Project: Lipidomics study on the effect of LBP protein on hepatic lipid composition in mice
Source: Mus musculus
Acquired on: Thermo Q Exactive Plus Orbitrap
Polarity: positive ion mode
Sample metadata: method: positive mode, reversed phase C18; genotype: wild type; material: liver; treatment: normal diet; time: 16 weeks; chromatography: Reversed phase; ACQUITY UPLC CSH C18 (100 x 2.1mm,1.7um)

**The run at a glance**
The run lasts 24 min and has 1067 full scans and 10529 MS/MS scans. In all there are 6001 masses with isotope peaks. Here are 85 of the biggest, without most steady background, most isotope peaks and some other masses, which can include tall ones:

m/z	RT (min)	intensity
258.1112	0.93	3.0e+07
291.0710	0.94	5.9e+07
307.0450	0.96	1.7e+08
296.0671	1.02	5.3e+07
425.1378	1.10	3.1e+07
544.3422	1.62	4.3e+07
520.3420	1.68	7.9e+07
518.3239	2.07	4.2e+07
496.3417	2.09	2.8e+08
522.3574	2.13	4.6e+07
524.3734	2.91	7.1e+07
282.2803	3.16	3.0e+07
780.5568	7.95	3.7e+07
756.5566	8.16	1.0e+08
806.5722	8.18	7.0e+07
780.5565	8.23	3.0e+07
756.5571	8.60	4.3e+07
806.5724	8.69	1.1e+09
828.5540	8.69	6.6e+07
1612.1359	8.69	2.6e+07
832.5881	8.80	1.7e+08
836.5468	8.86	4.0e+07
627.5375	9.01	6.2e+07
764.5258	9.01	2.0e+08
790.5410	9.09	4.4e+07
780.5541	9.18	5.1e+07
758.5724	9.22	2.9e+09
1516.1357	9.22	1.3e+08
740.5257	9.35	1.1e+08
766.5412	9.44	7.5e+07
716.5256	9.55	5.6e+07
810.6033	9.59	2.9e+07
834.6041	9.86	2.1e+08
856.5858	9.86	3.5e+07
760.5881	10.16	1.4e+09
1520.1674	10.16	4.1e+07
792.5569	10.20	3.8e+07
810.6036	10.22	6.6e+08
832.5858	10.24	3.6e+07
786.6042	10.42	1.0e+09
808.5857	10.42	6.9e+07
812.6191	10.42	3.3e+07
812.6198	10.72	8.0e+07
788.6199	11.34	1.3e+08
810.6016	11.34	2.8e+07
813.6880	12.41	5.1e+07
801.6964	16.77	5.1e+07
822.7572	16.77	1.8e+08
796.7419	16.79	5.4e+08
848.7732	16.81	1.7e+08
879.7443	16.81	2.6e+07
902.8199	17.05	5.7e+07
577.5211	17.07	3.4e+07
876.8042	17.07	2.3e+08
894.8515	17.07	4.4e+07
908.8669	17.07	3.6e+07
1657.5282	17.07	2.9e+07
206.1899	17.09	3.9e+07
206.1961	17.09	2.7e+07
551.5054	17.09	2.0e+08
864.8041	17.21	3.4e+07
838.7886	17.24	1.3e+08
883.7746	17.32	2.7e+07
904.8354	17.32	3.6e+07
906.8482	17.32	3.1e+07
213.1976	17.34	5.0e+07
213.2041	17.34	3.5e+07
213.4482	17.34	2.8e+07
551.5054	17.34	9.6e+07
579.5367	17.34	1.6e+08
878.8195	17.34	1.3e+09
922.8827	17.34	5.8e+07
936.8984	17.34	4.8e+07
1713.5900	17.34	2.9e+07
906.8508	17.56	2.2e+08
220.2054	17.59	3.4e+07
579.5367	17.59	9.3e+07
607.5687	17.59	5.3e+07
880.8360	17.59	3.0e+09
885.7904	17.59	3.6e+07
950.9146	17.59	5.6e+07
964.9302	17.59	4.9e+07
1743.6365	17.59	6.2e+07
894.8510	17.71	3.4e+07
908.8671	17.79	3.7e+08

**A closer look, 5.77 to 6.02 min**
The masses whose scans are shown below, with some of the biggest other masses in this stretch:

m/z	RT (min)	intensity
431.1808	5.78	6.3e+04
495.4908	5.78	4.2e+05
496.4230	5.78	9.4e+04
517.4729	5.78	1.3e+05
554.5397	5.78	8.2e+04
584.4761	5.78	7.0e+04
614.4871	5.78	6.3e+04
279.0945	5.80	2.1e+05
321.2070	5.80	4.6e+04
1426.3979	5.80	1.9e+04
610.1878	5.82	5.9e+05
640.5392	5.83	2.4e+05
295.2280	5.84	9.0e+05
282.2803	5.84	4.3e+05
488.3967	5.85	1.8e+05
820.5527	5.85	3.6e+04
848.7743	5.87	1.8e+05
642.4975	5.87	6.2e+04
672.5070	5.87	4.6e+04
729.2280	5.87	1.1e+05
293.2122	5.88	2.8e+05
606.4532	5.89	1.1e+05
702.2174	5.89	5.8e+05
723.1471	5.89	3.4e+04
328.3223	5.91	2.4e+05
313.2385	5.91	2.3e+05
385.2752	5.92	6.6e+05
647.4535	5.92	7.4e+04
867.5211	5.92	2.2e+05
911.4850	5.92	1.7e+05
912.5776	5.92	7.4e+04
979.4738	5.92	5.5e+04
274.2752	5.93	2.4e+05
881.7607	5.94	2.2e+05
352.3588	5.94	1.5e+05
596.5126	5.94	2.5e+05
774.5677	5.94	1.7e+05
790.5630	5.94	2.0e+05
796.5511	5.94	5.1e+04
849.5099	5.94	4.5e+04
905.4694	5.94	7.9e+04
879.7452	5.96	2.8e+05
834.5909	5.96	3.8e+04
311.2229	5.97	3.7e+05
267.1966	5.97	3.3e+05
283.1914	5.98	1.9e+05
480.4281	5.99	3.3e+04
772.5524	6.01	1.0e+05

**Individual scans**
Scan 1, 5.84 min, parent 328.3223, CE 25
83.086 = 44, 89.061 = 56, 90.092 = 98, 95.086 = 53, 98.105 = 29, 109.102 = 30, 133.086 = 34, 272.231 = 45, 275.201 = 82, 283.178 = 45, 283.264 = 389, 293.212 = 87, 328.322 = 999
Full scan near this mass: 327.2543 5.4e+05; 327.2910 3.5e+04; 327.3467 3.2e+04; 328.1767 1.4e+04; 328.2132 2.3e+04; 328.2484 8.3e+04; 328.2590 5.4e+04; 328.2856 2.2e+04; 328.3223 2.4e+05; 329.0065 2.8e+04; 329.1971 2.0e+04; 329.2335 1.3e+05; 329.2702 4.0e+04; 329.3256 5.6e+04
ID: Ion formula probably C20H42NO2+. This ion alone may not settle the call.

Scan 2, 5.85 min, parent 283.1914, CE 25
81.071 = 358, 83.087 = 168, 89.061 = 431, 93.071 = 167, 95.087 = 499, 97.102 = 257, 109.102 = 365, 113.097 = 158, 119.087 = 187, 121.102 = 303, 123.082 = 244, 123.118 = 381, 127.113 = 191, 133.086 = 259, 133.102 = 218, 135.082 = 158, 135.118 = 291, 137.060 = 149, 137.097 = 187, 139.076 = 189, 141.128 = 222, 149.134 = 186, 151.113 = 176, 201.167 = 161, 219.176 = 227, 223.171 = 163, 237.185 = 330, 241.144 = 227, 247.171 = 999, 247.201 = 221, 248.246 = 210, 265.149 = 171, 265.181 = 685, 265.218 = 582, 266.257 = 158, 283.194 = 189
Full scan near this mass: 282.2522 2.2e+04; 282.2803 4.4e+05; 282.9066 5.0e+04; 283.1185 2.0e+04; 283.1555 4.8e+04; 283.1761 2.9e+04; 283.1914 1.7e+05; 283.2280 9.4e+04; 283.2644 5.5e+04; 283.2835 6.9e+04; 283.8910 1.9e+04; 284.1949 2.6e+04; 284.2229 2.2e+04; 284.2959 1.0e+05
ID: Likely formula C16H26O4 ([M+H]+, ion C16H27O4+). The spectrum may be mixed.
Assigned peaks: 81.071 = C6H9+; 83.087 = C6H11+; 93.071 = C7H9+; 95.087 = C7H11+; 97.102 = C7H13+; 109.102 = C8H13+; 113.097 = C7H13O+; 119.087 = C9H11+; 121.102 = C9H13+; 123.082 = C8H11O+; 123.118 = C9H15+; 127.113 = C8H15O+; 133.102 = C10H13+; 135.082 = C9H11O+; 135.118 = C10H15+; 137.097 = C9H13O+; 139.076 = C8H11O2+; 141.128 = C9H17O+; 149.134 = C11H17+; 151.113 = C10H15O+; 219.176 = C15H23O+ loss of CH2O2 + H2O; 223.171 = C14H23O2+ loss of C2H4O2; 247.171 = C16H23O2+ loss of 2 H2O; 265.181 = C16H25O3+ loss of H2O; 283.194 = precursor

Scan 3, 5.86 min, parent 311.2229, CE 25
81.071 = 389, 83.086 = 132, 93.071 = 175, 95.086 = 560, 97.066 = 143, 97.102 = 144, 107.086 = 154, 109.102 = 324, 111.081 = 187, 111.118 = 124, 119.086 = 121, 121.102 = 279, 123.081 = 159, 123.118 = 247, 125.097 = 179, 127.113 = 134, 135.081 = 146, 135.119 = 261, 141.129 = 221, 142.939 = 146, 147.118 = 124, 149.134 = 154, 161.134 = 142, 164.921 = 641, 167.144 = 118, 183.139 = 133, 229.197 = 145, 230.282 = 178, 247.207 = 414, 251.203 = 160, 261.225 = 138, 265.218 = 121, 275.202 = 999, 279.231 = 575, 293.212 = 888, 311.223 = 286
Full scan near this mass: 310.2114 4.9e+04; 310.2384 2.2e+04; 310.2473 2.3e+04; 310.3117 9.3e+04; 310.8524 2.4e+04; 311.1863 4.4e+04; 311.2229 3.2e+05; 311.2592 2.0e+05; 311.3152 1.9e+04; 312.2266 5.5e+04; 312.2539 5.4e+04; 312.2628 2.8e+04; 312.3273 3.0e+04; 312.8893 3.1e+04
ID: Ion formula C18H31O4+; adduct and structure open. The spectrum may be mixed.
Assigned peaks: 81.071 = C6H9+; 83.086 = C6H11+; 93.071 = C7H9+; 95.086 = C7H11+; 97.066 = C6H9O+; 97.102 = C7H13+; 107.086 = C8H11+; 109.102 = C8H13+; 111.081 = C7H11O+; 111.118 = C8H15+; 119.086 = C9H11+; 121.102 = C9H13+; 123.081 = C8H11O+; 123.118 = C9H15+; 125.097 = C8H13O+; 127.113 = C8H15O+; 135.081 = C9H11O+; 135.119 = C10H15+; 141.129 = C9H17O+; 147.118 = C11H15+; 149.134 = C11H17+; 161.134 = C12H17+; 167.144 = C11H19O+; 183.139 = C11H19O2+; 229.197 = C17H25+; 251.203 = C16H27O2+ loss of C2H4O2; 265.218 = C17H29O2+ loss of CH2O2; 311.223 = precursor

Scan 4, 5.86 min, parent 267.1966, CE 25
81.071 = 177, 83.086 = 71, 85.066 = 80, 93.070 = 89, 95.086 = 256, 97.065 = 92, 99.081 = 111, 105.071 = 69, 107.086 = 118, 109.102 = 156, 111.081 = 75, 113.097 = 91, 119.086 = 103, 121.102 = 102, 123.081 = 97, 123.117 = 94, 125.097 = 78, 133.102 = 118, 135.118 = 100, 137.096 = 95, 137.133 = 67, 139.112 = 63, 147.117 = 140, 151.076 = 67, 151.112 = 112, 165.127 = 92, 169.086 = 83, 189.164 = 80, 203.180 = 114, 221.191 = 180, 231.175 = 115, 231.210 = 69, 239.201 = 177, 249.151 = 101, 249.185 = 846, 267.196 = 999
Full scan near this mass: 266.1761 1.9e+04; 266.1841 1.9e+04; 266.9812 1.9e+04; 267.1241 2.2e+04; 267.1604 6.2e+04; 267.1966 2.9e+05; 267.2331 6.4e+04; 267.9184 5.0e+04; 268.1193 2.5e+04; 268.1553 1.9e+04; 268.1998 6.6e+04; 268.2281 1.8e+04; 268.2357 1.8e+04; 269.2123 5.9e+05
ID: Low-mass fragments fit 137.133 C10H17+, 135.118 C10H15+, 133.102 C10H13+, 125.097 C8H13O+, 121.102 C9H13+, 113.097 C7H13O+, 111.081 C7H11O+, 109.102 C8H13+, 107.086 C8H11+, 105.071 C8H9+, 97.065 C6H9O+, 95.086 C7H11+, 93.070 C7H9+, 85.066 C5H9O+, 83.086 C6H11+, 81.071 C6H9+. No confident formula. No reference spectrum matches.

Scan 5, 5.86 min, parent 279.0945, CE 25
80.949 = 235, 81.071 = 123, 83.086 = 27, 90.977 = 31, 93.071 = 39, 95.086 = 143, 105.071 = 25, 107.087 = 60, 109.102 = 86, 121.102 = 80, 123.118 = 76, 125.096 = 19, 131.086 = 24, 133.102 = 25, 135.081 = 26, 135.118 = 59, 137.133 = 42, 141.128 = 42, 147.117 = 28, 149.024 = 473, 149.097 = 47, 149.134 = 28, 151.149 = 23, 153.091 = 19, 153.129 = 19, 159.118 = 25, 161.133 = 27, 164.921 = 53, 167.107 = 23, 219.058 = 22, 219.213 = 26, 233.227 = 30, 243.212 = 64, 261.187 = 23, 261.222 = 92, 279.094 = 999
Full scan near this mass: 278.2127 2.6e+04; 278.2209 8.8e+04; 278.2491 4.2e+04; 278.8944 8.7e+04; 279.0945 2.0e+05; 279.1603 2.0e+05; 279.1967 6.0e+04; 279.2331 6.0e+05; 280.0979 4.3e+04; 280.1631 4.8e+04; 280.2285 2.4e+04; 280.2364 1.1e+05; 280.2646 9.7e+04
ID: Ion formula probably C18H16OP+. The call may need more than this one scan. The spectrum may be mixed.

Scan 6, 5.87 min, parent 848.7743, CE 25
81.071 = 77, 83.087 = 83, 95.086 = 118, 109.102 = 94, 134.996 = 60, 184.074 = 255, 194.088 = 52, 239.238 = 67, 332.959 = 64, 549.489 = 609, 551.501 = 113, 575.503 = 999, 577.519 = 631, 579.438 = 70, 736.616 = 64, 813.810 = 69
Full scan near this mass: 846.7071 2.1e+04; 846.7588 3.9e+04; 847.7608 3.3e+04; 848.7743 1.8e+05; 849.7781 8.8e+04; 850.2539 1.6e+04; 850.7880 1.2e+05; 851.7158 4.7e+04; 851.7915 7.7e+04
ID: Ion formula C53H102NO6+; adduct and structure open. A better scan would help confirm this.

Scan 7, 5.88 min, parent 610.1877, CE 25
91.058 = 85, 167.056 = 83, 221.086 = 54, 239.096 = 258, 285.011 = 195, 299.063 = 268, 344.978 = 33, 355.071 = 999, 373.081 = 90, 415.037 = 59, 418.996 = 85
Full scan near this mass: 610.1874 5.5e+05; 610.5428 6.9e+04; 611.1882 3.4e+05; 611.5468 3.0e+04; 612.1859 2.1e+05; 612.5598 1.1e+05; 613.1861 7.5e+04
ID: Likely siloxane background ion.

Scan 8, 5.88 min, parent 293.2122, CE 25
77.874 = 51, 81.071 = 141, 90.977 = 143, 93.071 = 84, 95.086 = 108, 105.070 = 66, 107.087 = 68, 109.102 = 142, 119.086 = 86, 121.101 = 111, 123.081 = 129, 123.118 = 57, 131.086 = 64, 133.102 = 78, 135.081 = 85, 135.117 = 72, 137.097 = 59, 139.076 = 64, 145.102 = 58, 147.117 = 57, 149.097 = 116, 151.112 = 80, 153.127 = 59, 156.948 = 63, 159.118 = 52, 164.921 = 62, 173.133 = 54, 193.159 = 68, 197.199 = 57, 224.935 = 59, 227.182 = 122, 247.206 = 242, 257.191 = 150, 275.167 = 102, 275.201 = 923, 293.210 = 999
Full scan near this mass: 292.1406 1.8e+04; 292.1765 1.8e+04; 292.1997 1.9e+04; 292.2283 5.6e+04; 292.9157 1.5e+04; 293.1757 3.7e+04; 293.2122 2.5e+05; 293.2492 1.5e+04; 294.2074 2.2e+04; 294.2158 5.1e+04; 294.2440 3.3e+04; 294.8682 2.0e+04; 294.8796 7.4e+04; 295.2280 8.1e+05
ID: Precursor loses CH2O2 to 247.206. Low-mass fragments fit 159.118 C12H15+, 149.097 C10H13O+, 145.102 C11H13+, 137.097 C9H13O+, 133.102 C10H13+, 123.118 C9H15+, 123.081 C8H11O+, 119.086 C9H11+, 109.102 C8H13+, 107.087 C8H11+, 105.070 C8H9+, 95.086 C7H11+, 93.071 C7H9+, 81.071 C6H9+. No confident formula. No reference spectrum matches.

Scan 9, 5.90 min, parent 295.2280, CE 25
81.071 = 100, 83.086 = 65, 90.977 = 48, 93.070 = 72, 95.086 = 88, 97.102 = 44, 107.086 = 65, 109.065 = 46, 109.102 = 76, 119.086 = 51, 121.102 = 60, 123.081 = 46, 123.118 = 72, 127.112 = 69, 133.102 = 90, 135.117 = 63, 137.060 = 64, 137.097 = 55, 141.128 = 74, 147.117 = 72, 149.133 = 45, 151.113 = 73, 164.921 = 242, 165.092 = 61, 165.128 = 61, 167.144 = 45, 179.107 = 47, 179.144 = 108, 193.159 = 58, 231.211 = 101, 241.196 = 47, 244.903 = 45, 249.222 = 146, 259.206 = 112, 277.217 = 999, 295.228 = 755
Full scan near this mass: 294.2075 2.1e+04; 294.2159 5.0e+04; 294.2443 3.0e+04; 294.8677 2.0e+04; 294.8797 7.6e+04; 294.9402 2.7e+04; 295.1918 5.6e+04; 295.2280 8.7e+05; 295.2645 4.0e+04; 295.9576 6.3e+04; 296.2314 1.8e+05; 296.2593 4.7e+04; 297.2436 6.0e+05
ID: Ion formula C18H31O3+; adduct and structure open.

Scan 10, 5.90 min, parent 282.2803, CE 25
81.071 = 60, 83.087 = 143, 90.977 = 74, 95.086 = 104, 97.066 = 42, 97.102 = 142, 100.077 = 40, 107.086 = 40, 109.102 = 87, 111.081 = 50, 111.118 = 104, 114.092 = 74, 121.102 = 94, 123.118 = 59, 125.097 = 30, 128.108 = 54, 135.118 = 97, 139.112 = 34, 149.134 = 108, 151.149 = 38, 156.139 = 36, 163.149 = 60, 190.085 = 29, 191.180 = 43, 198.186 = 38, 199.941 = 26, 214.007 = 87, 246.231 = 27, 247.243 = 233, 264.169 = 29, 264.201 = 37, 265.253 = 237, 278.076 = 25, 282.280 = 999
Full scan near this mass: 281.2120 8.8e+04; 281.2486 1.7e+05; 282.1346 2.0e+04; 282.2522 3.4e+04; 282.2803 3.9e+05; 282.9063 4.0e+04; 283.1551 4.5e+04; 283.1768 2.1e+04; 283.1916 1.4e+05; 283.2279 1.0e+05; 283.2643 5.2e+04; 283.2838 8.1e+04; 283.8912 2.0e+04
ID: Ion formula C18H36NO+; adduct and structure open.
Assigned peaks: 81.071 = C6H9+; 83.087 = C6H11+; 95.086 = C7H11+; 97.066 = C6H9O+; 97.102 = C7H13+; 100.077 = C5H10NO+; 107.086 = C8H11+; 109.102 = C8H13+; 111.081 = C7H11O+; 111.118 = C8H15+; 114.092 = C6H12NO+; 121.102 = C9H13+; 123.118 = C9H15+; 125.097 = C8H13O+; 128.108 = C7H14NO+; 135.118 = C10H15+; 139.112 = C9H15O+; 149.134 = C11H17+; 151.149 = C11H19+; 156.139 = C9H18NO+; 282.280 = precursor

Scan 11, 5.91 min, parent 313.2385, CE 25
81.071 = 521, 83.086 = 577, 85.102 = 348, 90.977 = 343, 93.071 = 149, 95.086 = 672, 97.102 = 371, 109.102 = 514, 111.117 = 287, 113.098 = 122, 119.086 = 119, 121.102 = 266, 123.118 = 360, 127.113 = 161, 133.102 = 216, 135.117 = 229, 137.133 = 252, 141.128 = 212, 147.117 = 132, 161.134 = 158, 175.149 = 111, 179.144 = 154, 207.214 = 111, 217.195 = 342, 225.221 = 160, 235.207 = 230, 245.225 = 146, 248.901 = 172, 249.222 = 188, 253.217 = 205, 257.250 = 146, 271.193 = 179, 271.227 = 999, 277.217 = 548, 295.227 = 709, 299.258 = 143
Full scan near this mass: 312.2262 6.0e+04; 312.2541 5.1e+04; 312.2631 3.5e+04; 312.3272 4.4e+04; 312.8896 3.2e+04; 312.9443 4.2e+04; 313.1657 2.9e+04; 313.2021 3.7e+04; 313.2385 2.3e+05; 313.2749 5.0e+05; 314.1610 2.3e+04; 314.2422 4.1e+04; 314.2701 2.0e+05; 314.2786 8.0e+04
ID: Ion formula C18H33O4+; adduct and structure open. The spectrum may be mixed.
Assigned peaks: 81.071 = C6H9+; 83.086 = C6H11+; 85.102 = C6H13+; 93.071 = C7H9+; 95.086 = C7H11+; 97.102 = C7H13+; 109.102 = C8H13+; 111.117 = C8H15+; 113.098 = C7H13O+; 119.086 = C9H11+; 121.102 = C9H13+; 123.118 = C9H15+; 127.113 = C8H15O+; 133.102 = C10H13+; 135.117 = C10H15+; 137.133 = C10H17+; 141.128 = C9H17O+; 147.117 = C11H15+; 161.134 = C12H17+; 179.144 = C12H19O+; 235.207 = C16H27O+ loss of C2H6O3; 257.250 = C16H33O2+ loss of C2O2; 271.193 = C15H27O4+ loss of C3H6; 277.217 = C18H29O2+ loss of 2 H2O

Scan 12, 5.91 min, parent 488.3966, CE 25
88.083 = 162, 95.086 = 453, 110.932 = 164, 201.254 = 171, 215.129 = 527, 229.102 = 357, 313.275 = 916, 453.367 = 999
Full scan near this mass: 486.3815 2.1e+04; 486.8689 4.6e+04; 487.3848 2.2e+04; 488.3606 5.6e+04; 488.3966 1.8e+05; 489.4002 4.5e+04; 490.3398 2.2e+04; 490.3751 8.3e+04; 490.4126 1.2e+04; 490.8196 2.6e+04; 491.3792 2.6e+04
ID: Ion formula C27H54NO6+; adduct and structure open. A better scan would help confirm this.

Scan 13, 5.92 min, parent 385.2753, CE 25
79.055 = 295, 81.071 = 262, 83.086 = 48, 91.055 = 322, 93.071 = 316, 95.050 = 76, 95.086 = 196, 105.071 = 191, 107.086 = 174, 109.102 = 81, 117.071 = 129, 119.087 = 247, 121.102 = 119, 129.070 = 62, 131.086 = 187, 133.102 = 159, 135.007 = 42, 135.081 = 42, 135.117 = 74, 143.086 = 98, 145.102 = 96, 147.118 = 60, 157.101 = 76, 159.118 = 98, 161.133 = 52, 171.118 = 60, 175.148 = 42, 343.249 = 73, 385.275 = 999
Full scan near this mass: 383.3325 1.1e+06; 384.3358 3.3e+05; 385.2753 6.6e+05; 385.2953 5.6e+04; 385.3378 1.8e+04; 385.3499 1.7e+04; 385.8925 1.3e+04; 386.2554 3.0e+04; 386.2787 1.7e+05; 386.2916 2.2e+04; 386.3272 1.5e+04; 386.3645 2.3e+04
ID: Ion formula C25H37O3+; adduct and structure open.
Assigned peaks: 79.055 = C6H7+; 81.071 = C6H9+; 83.086 = C6H11+; 91.055 = C7H7+; 93.071 = C7H9+; 95.050 = C6H7O+; 95.086 = C7H11+; 105.071 = C8H9+; 107.086 = C8H11+; 109.102 = C8H13+; 117.071 = C9H9+; 119.087 = C9H11+; 121.102 = C9H13+; 129.070 = C10H9+; 131.086 = C10H11+; 133.102 = C10H13+; 135.081 = C9H11O+; 135.117 = C10H15+; 143.086 = C11H11+; 145.102 = C11H13+; 147.118 = C11H15+; 159.118 = C12H15+; 161.133 = C12H17+; 171.118 = C13H15+; 385.275 = precursor

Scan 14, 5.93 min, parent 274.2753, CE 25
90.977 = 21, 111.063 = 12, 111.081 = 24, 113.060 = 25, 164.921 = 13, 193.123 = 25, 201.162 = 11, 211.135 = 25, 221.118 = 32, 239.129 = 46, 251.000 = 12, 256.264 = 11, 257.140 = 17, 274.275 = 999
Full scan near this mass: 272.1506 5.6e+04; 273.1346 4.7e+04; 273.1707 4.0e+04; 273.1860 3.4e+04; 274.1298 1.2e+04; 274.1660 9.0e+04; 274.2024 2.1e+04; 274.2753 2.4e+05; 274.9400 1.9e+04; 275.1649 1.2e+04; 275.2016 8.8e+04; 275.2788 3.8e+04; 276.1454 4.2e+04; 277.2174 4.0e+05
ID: Ion formula probably C16H36NO2+.

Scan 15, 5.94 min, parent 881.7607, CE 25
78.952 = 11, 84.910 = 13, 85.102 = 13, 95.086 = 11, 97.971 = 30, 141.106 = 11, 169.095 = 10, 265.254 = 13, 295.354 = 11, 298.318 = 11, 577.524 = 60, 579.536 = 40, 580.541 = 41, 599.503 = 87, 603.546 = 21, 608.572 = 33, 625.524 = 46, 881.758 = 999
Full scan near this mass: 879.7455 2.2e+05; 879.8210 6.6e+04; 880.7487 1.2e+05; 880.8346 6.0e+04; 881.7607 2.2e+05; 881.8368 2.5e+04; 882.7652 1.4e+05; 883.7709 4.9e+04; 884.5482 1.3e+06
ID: Low-mass fragments fit 95.086 C7H11+, 85.102 C6H13+. No confident formula. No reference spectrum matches.

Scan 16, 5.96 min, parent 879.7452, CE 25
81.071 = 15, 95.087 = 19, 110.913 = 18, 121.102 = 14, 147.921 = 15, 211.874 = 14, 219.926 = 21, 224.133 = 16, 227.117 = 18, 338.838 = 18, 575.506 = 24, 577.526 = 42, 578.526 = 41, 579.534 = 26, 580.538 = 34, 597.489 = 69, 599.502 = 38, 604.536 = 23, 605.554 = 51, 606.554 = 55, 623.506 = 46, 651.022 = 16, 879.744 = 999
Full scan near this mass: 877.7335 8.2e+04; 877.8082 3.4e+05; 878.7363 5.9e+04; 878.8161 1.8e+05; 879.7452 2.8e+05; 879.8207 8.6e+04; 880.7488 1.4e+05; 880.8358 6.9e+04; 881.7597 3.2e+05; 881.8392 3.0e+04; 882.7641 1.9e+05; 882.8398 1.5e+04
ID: Low-mass fragments fit 95.087 C7H11+, 81.071 C6H9+. No confident formula. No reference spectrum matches.

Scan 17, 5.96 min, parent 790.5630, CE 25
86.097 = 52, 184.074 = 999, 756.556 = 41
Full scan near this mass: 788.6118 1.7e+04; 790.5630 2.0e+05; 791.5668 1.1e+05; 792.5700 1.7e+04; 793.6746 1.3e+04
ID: Likely formula C42H80NO10P ([M+H]+, ion C42H81NO10P+).
Assigned peaks: 86.097 = C5H12N+; 184.074 = C5H15NO4P+

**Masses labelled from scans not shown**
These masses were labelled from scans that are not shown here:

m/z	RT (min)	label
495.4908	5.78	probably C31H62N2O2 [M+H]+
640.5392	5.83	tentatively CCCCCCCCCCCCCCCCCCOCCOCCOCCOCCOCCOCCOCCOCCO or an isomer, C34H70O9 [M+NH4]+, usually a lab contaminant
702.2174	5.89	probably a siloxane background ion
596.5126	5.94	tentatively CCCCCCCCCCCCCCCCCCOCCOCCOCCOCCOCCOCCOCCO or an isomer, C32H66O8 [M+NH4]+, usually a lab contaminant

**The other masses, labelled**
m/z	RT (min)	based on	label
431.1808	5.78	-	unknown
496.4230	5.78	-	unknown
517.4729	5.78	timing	probably [M+Na]+ of the molecule that gives 495.4908 (C31H62N2O2)
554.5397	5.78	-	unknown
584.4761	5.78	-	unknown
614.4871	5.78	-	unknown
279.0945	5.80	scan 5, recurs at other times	tentatively C18H16OP+ (the spectrum may be mixed) (perhaps background, or a peak's tail)
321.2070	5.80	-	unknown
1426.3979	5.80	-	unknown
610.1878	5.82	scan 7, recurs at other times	probably a siloxane background ion (perhaps background, or a peak's tail)
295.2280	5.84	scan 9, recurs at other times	probably C18H31O3+ (perhaps background, or a peak's tail)
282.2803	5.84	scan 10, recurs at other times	C18H36NO+ (perhaps background, or a peak's tail)
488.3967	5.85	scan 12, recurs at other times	probably C27H54NO6+ (perhaps background, or a peak's tail)
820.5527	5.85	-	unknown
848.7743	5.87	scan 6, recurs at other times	probably C53H102NO6+ (perhaps background, or a peak's tail)
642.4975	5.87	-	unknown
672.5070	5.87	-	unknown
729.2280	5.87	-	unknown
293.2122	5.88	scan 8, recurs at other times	unknown (perhaps background, or a peak's tail)
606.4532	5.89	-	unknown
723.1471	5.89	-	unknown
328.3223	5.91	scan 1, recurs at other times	tentatively C20H42NO2+ (perhaps background, or a peak's tail)
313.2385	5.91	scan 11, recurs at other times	C18H33O4+ (the spectrum may be mixed) (perhaps background, or a peak's tail)
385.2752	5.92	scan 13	C25H37O3+
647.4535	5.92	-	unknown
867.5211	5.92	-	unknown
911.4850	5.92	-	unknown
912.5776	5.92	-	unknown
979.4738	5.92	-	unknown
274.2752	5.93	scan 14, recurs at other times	tentatively C16H36NO2+ (perhaps background, or a peak's tail)
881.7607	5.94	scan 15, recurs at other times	unknown (perhaps background, or a peak's tail)
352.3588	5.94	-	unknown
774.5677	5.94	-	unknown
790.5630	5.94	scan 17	probably C42H80NO10P [M+H]+
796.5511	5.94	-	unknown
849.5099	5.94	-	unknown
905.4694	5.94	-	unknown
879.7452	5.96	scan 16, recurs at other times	unknown (perhaps background, or a peak's tail)
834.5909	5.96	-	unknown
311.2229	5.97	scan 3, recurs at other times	C18H31O4+ (the spectrum may be mixed) (perhaps background, or a peak's tail)
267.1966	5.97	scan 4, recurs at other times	unknown (perhaps background, or a peak's tail)
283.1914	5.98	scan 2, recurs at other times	probably C16H26O4 [M+H]+ (the spectrum may be mixed) (perhaps background, or a peak's tail)
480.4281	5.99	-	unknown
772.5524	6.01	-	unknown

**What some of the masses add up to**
- At 5.78 min, 2 masses probably come from one molecule, C31H62N2O2: 495.4908 [M+H]+ and 517.4729 [M+Na]+.